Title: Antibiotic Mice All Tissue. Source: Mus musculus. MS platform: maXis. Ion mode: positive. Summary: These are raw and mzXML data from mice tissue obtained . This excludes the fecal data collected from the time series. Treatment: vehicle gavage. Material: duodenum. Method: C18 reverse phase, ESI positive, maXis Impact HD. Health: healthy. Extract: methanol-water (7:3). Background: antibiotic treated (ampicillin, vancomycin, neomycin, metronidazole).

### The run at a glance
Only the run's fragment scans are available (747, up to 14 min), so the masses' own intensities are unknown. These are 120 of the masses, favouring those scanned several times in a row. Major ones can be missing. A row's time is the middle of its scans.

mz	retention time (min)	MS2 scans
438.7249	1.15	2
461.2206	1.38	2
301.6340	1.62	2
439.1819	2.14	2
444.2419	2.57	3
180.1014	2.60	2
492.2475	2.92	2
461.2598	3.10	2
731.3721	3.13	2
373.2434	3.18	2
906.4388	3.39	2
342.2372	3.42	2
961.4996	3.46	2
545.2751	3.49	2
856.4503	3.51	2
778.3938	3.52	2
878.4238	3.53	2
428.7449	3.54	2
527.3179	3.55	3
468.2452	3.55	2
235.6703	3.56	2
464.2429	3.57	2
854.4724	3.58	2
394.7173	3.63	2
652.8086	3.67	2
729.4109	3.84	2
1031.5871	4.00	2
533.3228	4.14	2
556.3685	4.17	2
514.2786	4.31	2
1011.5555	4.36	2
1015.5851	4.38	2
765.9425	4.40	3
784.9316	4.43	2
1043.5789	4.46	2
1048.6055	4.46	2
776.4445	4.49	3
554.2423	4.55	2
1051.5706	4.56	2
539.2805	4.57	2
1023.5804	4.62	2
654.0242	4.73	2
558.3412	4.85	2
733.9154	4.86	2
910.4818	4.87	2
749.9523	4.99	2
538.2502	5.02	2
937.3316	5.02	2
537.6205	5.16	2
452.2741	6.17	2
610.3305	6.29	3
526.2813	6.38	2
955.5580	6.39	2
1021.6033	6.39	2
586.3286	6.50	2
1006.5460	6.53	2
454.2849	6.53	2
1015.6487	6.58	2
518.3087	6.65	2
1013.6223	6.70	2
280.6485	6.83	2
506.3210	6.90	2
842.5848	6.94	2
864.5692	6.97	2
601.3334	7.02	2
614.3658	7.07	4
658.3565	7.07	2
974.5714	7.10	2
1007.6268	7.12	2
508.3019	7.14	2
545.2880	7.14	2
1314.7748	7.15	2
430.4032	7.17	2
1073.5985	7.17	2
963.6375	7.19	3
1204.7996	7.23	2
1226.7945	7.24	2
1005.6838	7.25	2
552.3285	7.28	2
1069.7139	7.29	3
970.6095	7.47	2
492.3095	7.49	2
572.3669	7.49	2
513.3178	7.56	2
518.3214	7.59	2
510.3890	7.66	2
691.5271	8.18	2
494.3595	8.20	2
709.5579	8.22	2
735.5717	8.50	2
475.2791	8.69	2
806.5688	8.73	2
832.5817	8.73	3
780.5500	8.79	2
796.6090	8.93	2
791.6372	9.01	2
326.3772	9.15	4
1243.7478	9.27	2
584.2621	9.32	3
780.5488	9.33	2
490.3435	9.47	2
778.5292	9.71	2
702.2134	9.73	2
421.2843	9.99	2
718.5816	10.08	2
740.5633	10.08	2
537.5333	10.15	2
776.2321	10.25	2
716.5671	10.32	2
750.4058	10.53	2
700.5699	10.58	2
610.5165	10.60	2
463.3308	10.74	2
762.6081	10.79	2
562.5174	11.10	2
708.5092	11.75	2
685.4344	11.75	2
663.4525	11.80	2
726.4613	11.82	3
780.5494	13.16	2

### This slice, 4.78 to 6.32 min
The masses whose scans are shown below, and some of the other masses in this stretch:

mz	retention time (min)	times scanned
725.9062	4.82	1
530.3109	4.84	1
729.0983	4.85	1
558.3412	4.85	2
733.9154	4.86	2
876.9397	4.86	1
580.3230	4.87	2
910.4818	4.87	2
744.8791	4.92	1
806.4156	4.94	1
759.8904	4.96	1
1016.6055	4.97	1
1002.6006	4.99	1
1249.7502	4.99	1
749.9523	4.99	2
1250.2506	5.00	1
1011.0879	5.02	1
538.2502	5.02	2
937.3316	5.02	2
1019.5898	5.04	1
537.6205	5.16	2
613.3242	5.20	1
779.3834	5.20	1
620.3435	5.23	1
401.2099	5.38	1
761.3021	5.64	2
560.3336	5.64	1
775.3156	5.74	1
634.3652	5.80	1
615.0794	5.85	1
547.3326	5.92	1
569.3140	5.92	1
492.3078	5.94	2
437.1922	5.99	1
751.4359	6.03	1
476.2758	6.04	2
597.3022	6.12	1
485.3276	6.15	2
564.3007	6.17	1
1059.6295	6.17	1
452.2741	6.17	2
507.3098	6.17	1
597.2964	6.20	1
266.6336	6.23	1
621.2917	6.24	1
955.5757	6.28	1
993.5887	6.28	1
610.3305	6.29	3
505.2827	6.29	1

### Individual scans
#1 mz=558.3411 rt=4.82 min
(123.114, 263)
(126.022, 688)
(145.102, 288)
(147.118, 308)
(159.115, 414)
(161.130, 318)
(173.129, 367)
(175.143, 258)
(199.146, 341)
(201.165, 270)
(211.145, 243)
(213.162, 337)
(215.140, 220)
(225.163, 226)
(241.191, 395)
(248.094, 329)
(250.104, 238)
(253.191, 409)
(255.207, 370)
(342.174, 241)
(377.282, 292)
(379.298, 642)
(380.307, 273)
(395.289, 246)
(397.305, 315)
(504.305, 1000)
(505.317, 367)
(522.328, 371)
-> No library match. No confident formula.

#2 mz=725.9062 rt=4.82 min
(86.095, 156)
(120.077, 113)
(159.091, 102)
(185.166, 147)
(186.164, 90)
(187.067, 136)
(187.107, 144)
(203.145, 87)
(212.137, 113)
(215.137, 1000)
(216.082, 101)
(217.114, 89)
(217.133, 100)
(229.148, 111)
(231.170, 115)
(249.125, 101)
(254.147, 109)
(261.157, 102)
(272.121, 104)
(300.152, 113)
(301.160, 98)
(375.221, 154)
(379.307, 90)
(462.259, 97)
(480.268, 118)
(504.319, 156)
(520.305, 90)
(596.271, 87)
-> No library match. No confident formula.

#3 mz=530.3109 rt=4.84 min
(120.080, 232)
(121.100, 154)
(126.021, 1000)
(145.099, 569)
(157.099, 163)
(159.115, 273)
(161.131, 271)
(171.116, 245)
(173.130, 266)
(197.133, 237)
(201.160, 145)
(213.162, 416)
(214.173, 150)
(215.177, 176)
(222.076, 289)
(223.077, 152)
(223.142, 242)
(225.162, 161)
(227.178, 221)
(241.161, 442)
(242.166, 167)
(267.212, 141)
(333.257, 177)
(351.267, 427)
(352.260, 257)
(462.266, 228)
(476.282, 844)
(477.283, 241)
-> C27H48NO7S+; most likely C27H47NO7S as [M+H]+. No structure assigned. Estimated probability 0.77. Likely class: Steroids and steroid derivatives.
Fragment ions:
  120.080 C8H10N+
  121.100 C9H13+
  126.021 C2H8NO3S+
  159.115 C12H15+
  161.131 C12H17+
  171.116 C13H15+
  197.133 C15H17+
  213.162 C16H21+
  222.076 C11H12NO4+
  223.077 C12H15O2S+
  225.162 C17H21+
  227.178 C17H23+
  241.161 C14H25OS+
  351.267 C25H35O+
  462.266 C26H40NO4S+
  476.282 C27H42NO4S+ (loss of 3 H2O)
Chance of each structure for C27H47NO7S [M+H]+:
  CC(CCC(=O)N(C)CCS(=O)(=O)O)C1CCC2C3C(O)CC4CC(O)CCC4(C)C3CC(O)C12C 0.09
  CCC12C(O)CC3C(C(O)CC4CC(O)CCC43C)C1CCC2C(C)CCC(=O)NCCS(=O)(=O)O 0.06
  COS(=O)(=O)CCNC(=O)CCC(C)C1CCC2C3C(O)CC4CC(O)CCC4(C)C3CC(O)C12C 0.05
  CC(CCC(=O)NCC(C)S(=O)(=O)O)C1CCC2C3C(O)CC4CC(O)CCC4(C)C3CC(O)C12C 0.05
  CC(CCCC(=O)NCCS(=O)(=O)O)C1CCC2C3C(O)CC4CC(O)CCC4(C)C3CC(O)C12C (in silico) 0.04
  none of these 0.71

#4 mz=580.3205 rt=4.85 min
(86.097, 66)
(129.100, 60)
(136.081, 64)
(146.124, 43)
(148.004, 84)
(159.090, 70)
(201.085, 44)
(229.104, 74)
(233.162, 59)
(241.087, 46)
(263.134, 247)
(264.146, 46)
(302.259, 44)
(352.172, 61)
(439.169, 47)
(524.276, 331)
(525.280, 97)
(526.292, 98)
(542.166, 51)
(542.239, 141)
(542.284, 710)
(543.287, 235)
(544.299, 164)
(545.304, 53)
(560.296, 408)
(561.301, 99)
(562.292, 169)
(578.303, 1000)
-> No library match. No confident formula. Neutral losses: 2 H2O to 544.299. Small ions: 86.097 C5H12N+.

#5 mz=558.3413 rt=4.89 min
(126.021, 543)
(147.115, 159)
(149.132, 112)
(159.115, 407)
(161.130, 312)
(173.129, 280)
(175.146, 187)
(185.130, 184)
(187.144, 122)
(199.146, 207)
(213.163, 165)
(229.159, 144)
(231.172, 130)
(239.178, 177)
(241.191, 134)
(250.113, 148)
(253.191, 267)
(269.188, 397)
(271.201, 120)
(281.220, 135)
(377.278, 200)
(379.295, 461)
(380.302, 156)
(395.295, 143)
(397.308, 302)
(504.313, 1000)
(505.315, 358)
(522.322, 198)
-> C29H52NO7S+; most likely C29H51NO7S as [M+H]+. No structure assigned. Estimated probability 0.87. Likely class: Steroids and steroid derivatives.
Fragment ions:
  126.021 C2H8NO3S+
  149.132 C11H17+
  159.115 C12H15+
  175.146 C13H19+
  185.130 C14H17+
  199.146 C15H19+
  213.163 C16H21+
  229.159 C16H21O+
  231.172 C16H23O+
  239.178 C18H23+
  269.188 C19H25O+
  380.302 C19H42NO6+
  397.308 C27H41O2+
  504.313 C29H46NO4S+ (loss of 3 H2O)
  522.322 C29H48NO5S+ (loss of 2 H2O)
Chance of each structure for C29H51NO7S [M+H]+:
  CC(CCCC(C)C1CCC2C3C(O)CC4CC(O)CC(O)C4(C)C3CCC12C)C(=O)NCCS(=O)(=O)O 0.08
  CC(CCCC(C)C1CCC2C3C(O)CC4CC(O)CCC4(C)C3CC(O)C12C)C(=O)NCCS(=O)(=O)O 0.04
  none of these 0.88

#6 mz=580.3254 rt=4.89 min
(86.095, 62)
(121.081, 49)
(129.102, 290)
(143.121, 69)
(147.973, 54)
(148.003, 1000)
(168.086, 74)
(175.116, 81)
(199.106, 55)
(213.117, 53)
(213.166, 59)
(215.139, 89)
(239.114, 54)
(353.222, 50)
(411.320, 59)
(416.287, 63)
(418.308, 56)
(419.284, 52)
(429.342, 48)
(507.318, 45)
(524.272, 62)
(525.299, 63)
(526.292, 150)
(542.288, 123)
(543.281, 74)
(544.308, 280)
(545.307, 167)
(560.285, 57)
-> Comes out with scan 5, and the two masses fit one molecule, C29H51NO7S, as [M+H]+ there and [M+Na]+ here. The ion is then C29H51NNaO7S+.
Fragment ions:
  86.095 C5H12N+
  168.086 C5H14NO5+
  213.166 C13H25S+
  215.139 C13H20NaO+
  411.320 C26H44NaO2+

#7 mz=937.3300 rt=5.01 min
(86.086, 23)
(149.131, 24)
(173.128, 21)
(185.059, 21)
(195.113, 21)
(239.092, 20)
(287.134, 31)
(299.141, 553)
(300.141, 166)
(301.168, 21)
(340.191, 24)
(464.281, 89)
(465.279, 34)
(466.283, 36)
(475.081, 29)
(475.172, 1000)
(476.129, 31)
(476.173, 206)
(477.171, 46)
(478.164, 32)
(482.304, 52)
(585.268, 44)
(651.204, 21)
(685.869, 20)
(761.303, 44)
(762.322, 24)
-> [M+H]+ of C45H52N4O18; a weak lead is Bilirubin diglucuronide, C=CC1=C(C)C(=Cc2[nH]c(Cc3[nH]c(C=C4NC(=O)C(C)=C4C=C)c(C)c3CCC(=O)OC3OC(C(=O)O)C(O)C(O)C3O)c(CCC(=O)OC3OC(C(=O)O)C(O)C(O)C3O)c2C)NC1=O or something close to it. Estimated probability 0.52. Likely class: Tetrapyrroles and derivatives.
Fragment ions:
  761.303 C39H45N4O12+
Chance of each structure for C45H52N4O18 [M+H]+:
  Bilirubin diglucuronide, C=CC1=C(C)C(=Cc2[nH]c(Cc3[nH]c(C=C4NC(=O)C(C)=C4C=C)c(C)c3CCC(=O)OC3OC(C(=O)O)C(O)C(O)C3O)c(CCC(=O)OC3OC(C(=O)O)C(O)C(O)C3O)c2C)NC1=O 0.30
  C=CC1=C(C)C(OC(=O)C2OC(O)C(O)C(O)C2O)=NC1=Cc1[nH]c(Cc2[nH]c(C=C3N=C(OC(=O)C4OC(O)C(O)C(O)C4O)C(C=C)=C3C)c(C)c2CCC(=O)O)c(CCC(=O)O)c1C 0.04
  none of these 0.66

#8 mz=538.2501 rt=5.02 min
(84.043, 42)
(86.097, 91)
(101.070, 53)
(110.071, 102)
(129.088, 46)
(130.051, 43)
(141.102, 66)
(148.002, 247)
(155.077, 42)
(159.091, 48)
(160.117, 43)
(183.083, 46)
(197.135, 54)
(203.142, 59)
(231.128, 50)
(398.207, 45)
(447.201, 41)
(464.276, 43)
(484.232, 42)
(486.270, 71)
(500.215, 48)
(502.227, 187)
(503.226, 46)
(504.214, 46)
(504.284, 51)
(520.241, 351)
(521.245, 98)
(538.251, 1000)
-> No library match. Formula candidates: C30H37FN3O3S+, score 0.12. Neutral losses: H2O to 520.241, 2 H2O to 502.227. Small ions: 101.070 C4H9N2O+, 86.097 C5H12N+. Often a marker: 86.097 (leucine or isoleucine immonium); isomers are possible.

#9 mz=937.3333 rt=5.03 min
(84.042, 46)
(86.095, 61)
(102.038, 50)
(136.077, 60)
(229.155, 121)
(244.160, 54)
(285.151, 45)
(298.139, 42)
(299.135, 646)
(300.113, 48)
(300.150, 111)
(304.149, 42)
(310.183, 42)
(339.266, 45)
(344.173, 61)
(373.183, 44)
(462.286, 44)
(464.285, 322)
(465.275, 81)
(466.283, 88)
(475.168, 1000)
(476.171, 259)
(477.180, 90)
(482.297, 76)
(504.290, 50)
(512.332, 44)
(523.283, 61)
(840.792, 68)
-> [M+H]+ of C45H52N4O18; a weak lead is Bilirubin diglucuronide, C=CC1=C(C)C(=Cc2[nH]c(Cc3[nH]c(C=C4NC(=O)C(C)=C4C=C)c(C)c3CCC(=O)OC3OC(C(=O)O)C(O)C(O)C3O)c(CCC(=O)OC3OC(C(=O)O)C(O)C(O)C3O)c2C)NC1=O or something close to it. Estimated probability 0.50.
Fragment ions:
  86.095 C5H12N+
  229.155 C11H21N2O3+
  298.139 C13H20N3O5+
  300.113 C19H14N3O+
  300.150 C20H18N3+
  304.149 C12H22N3O6+
  310.183 C13H28NO7+
  344.173 C22H22N3O+
  466.283 C31H36N3O+
Chance of each structure for C45H52N4O18 [M+H]+:
  Bilirubin diglucuronide, C=CC1=C(C)C(=Cc2[nH]c(Cc3[nH]c(C=C4NC(=O)C(C)=C4C=C)c(C)c3CCC(=O)OC3OC(C(=O)O)C(O)C(O)C3O)c(CCC(=O)OC3OC(C(=O)O)C(O)C(O)C3O)c2C)NC1=O 0.23
  none of these 0.77

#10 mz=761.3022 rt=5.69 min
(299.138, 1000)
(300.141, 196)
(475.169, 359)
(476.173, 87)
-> [M+H]+ of C39H44N4O12; a weak lead is Bilirubin glucuronide, C=CC1=C(C)C(=Cc2[nH]c(Cc3[nH]c(C=C4NC(=O)C(C)=C4C=C)c(C)c3CCC(=O)O)c(CCC(=O)OC3OC(C(=O)O)C(O)C(O)C3O)c2C)NC1=O or something close to it. Estimated probability 0.53.
Fragment ions:
  299.138 C17H19N2O3+
Chance of each structure for C39H44N4O12 [M+H]+:
  Bilirubin glucuronide, C=CC1=C(C)C(=Cc2[nH]c(Cc3[nH]c(C=C4NC(=O)C(C)=C4C=C)c(C)c3CCC(=O)O)c(CCC(=O)OC3OC(C(=O)O)C(O)C(O)C3O)c2C)NC1=O 0.23
  mono(glucosyluronic acid)bilirubin, C=CC1=C(C)C(=Cc2[nH]c(Cc3[nH]c(C=C4NC(=O)C(C)=C4C=C)c(C)c3CCC(=O)OC3OC(C(=O)O)C(O)C(O)C3O)c(CCC(=O)O)c2C)NC1=O 0.21
  C=CC1=C(C)C(=Cc2[nH]c(Cc3[nH]c(C=C4NC(=O)C(C)=C4C=C)c(C)c3CCC(=O)O)c(CCC(=O)OC3C(O)C(O)OC(C(=O)O)C3O)c2C)NC1=O 0.03
  C=CC1=C(C)C(=Cc2[nH]c(Cc3[nH]c(C=C4NC(=O)C(C)=C4C=C)c(C)c3CCC(=O)O)c(CCC(=O)OC3C(O)OC(C(=O)O)C(O)C3O)c2C)NC1=O 0.03
  none of these 0.50

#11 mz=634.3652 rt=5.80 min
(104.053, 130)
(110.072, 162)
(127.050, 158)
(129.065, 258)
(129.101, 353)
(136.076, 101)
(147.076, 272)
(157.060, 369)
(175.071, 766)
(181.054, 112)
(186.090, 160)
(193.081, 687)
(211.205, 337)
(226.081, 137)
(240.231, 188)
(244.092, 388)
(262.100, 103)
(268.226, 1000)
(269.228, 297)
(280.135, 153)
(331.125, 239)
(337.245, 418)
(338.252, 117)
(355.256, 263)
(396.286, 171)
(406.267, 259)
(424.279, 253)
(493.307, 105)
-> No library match. No confident formula. Small ions: 136.076 C8H10NO+.

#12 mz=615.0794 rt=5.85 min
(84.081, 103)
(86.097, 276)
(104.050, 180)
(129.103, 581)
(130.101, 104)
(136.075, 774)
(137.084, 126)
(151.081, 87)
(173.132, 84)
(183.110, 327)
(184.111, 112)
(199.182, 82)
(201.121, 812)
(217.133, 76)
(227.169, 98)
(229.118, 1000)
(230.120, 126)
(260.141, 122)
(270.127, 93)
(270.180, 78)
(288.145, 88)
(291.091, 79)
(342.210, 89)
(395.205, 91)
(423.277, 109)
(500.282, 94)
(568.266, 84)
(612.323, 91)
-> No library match. No confident formula. Small ions: 129.103 C6H13N2O+, 104.050 C7H6N+, 86.097 C5H12N+, 84.081 C5H10N+. Often a marker: 86.097 (leucine or isoleucine immonium); isomers are possible.

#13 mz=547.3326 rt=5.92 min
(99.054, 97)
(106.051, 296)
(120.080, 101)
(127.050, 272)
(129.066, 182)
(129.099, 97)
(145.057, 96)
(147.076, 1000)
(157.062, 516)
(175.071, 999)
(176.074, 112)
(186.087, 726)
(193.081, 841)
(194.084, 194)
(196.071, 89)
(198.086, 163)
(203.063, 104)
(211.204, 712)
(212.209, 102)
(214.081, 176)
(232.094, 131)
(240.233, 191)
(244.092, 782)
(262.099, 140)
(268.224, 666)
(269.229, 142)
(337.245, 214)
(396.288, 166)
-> C25H47N4O9+; most likely C25H46N4O9 as [M+H]+. No structure assigned. Estimated probability 0.97. Likely class: Polypeptides.
Fragment ions:
  99.054 C4H7N2O+
  106.051 C3H8NO3+
  120.080 C8H10N+
  127.050 C5H7N2O2+
  129.066 C5H9N2O2+
  147.076 C5H11N2O3+
  175.071 C6H11N2O4+
  186.087 C7H12N3O3+
  193.081 C6H13N2O5+
  196.071 C8H10N3O3+
  198.086 C8H12N3O3+
  211.204 C14H27O+
  214.081 C8H12N3O4+
  240.233 C15H30NO+
  244.092 C9H14N3O5+
Chance of each structure for C25H46N4O9 [M+H]+:
  CCCCCCCCCCCCCC(=O)NCC(=O)NC(CO)C(=O)NC(CO)C(=O)NC(CO)C(=O)O (in silico) 0.16
  none of these 0.84

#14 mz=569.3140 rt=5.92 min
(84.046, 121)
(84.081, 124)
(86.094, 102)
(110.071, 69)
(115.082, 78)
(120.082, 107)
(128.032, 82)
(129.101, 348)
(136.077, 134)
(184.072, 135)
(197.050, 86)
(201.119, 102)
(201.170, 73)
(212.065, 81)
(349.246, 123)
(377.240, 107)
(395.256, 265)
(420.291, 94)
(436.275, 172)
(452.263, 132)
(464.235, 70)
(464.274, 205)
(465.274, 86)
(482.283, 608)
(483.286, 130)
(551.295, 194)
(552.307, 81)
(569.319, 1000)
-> Appears at about the same time as scan 13, and together they fit one molecule, C25H46N4O9, as [M+H]+ there and [M+Na]+ here. So this ion is probably C25H46N4NaO9+.
Fragment ions:
  84.081 C5H10N+
  110.071 C5H8N3+
  120.082 C8H10N+
  128.032 C3H7NNaO3+
  129.101 C6H13N2O+
  201.119 C7H18N2NaO3+
  201.170 C9H21N4O+
  420.291 C21H42NO7+
  436.275 C21H39N3NaO5+
  569.319 precursor

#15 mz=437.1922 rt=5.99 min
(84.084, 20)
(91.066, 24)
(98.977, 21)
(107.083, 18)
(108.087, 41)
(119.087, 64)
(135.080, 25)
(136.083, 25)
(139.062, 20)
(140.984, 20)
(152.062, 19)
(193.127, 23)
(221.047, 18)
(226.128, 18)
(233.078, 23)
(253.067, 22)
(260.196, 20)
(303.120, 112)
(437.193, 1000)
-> Composition C24H30NaO6+; not identified further. This ion alone may not settle the call.

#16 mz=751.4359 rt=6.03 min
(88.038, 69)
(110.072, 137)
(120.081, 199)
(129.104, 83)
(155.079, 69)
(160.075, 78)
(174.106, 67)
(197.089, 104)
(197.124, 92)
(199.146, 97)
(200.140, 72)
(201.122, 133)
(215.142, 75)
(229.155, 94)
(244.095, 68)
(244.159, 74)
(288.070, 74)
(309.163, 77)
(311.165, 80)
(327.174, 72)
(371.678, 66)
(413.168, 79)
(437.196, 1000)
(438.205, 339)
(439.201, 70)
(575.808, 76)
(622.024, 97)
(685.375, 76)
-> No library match. No confident formula. Small ions: 120.081 C8H10N+, 88.038 C3H6NO2+. Often a marker: 120.081 (phenylalanine immonium); isomers are possible.

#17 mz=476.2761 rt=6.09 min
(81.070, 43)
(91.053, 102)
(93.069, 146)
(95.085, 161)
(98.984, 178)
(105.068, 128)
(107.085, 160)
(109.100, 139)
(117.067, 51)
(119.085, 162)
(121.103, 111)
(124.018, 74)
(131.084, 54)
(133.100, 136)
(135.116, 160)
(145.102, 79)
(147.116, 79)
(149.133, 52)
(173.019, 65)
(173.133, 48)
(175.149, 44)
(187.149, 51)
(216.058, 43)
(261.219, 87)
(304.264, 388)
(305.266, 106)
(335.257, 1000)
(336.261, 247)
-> Lipid: LPE 18:3 (C23H42NO7P, [M+H]+). Double-bond position and branching are not determined.
Fragment ions:
  81.070 C6H9+
  91.053 C7H7+
  93.069 C7H9+
  95.085 C7H11+
  98.984 H4O4P+
  105.068 C8H9+
  107.085 C8H11+
  109.100 C8H13+
  119.085 C9H11+
  131.084 C10H11+
  133.100 C10H13+
  135.116 C10H15+
  145.102 C11H13+
  147.116 C11H15+
  149.133 C11H17+
  173.019 C3H10O6P+
  173.133 C13H17+
  175.149 C13H19+
  187.149 C14H19+
  261.219 C18H29O+
  304.264 C20H34NO+
  335.257 C21H35O3+

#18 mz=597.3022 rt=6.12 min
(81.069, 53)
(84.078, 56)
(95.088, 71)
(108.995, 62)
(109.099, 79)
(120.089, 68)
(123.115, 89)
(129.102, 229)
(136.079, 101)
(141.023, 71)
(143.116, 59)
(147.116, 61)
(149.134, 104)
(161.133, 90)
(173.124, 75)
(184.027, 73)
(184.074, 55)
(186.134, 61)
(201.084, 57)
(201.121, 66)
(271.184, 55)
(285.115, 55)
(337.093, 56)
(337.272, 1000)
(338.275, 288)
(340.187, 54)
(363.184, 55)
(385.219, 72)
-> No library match. No confident formula. Small ions: 161.133 C12H17+, 147.116 C11H15+, 81.069 C6H9+.

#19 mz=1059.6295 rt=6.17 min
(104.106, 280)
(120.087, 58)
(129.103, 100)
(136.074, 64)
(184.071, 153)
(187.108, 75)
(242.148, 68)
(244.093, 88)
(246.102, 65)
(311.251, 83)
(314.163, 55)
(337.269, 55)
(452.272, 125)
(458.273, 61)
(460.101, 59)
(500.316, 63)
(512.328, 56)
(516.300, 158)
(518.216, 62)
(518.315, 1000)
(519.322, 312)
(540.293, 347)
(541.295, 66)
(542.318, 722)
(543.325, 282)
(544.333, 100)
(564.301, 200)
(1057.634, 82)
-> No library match. No confident formula. Small ions: 129.103 C6H13N2O+, 104.106 C5H14NO+. Often a marker: 104.106 (choline); isomers are possible.

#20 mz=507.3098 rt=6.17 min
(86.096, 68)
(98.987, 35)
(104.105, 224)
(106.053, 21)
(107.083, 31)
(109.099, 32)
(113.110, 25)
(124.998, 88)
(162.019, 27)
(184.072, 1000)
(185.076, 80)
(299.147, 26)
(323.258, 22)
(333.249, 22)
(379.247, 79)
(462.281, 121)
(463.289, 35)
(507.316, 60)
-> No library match. No confident formula. Small ions: 104.105 C5H14NO+, 86.096 C5H12N+. Often a marker: 104.105 (choline); isomers are possible.

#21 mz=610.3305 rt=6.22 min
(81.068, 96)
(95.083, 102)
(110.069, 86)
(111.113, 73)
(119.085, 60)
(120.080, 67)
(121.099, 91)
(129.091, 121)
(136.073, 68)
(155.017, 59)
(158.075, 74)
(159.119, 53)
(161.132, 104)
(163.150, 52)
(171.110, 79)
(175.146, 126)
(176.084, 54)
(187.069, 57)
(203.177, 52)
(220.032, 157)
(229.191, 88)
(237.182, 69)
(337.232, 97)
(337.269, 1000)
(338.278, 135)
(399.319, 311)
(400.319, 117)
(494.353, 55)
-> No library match. No confident formula. Small ions: 161.132 C12H17+, 119.085 C9H11+.

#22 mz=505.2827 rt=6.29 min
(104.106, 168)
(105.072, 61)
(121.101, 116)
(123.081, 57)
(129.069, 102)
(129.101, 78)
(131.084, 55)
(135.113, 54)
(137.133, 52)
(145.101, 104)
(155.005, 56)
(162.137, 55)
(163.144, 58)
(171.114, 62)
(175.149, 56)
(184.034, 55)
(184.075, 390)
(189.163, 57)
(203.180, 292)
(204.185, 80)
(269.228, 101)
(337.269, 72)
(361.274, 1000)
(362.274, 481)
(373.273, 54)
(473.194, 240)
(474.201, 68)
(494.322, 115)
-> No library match. No confident formula. Small ions: 145.101 C11H13+, 137.133 C10H17+, 123.081 C8H11O+, 121.101 C9H13+, 104.106 C5H14NO+. Often a marker: 104.106 (choline); isomers are possible.

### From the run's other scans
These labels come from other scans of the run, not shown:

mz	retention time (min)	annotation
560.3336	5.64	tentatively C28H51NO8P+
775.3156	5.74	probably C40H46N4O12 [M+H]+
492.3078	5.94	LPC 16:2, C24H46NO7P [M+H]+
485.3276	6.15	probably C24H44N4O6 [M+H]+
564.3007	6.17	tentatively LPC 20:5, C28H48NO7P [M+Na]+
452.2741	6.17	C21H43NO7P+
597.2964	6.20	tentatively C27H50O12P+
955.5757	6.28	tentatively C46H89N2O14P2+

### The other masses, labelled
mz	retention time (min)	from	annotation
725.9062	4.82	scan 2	unknown
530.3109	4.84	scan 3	probably C27H47NO7S [M+H]+
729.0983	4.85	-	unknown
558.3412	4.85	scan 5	probably C29H51NO7S [M+H]+
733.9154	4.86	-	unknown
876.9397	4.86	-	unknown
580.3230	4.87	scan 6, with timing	probably [M+Na]+ of the molecule that gives 558.3412 (C29H51NO7S)
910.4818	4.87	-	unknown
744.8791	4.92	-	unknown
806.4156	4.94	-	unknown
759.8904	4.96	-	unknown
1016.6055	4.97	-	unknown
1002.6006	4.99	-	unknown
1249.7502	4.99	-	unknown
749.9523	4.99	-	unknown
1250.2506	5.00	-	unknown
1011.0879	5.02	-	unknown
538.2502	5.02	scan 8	unknown
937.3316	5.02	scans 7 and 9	tentatively Bilirubin diglucuronide or an isomer, C45H52N4O18 [M+H]+
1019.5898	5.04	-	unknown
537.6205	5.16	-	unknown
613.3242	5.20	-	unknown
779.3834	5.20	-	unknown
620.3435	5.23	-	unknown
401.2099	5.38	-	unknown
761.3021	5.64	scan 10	tentatively Bilirubin glucuronide or an isomer, C39H44N4O12 [M+H]+
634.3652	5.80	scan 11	unknown
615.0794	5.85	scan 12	unknown
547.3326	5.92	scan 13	probably C25H46N4O9 [M+H]+
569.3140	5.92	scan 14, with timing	probably [M+Na]+ of the molecule that gives 547.3326 (C25H46N4O9)
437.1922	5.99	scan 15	probably C24H30NaO6+
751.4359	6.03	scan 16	unknown
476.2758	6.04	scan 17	LPE 18:3, C23H42NO7P [M+H]+
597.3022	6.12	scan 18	unknown
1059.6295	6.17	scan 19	unknown
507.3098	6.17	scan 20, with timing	probably [M+Na]+ of the molecule that gives 485.3276 (C24H44N4O6)
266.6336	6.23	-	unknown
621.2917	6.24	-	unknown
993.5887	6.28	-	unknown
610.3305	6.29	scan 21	unknown
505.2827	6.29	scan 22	unknown

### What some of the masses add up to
- At 4.85 min, 2 masses probably come from one molecule, C29H51NO7S: 558.3412 [M+H]+ and 580.3230 [M+Na]+.
- At 5.92 min, 2 masses probably come from one molecule, C25H46N4O9: 547.3326 [M+H]+ and 569.3140 [M+Na]+.
- At 6.15 min, 2 masses probably come from one molecule, C24H44N4O6: 485.3276 [M+H]+ and 507.3098 [M+Na]+.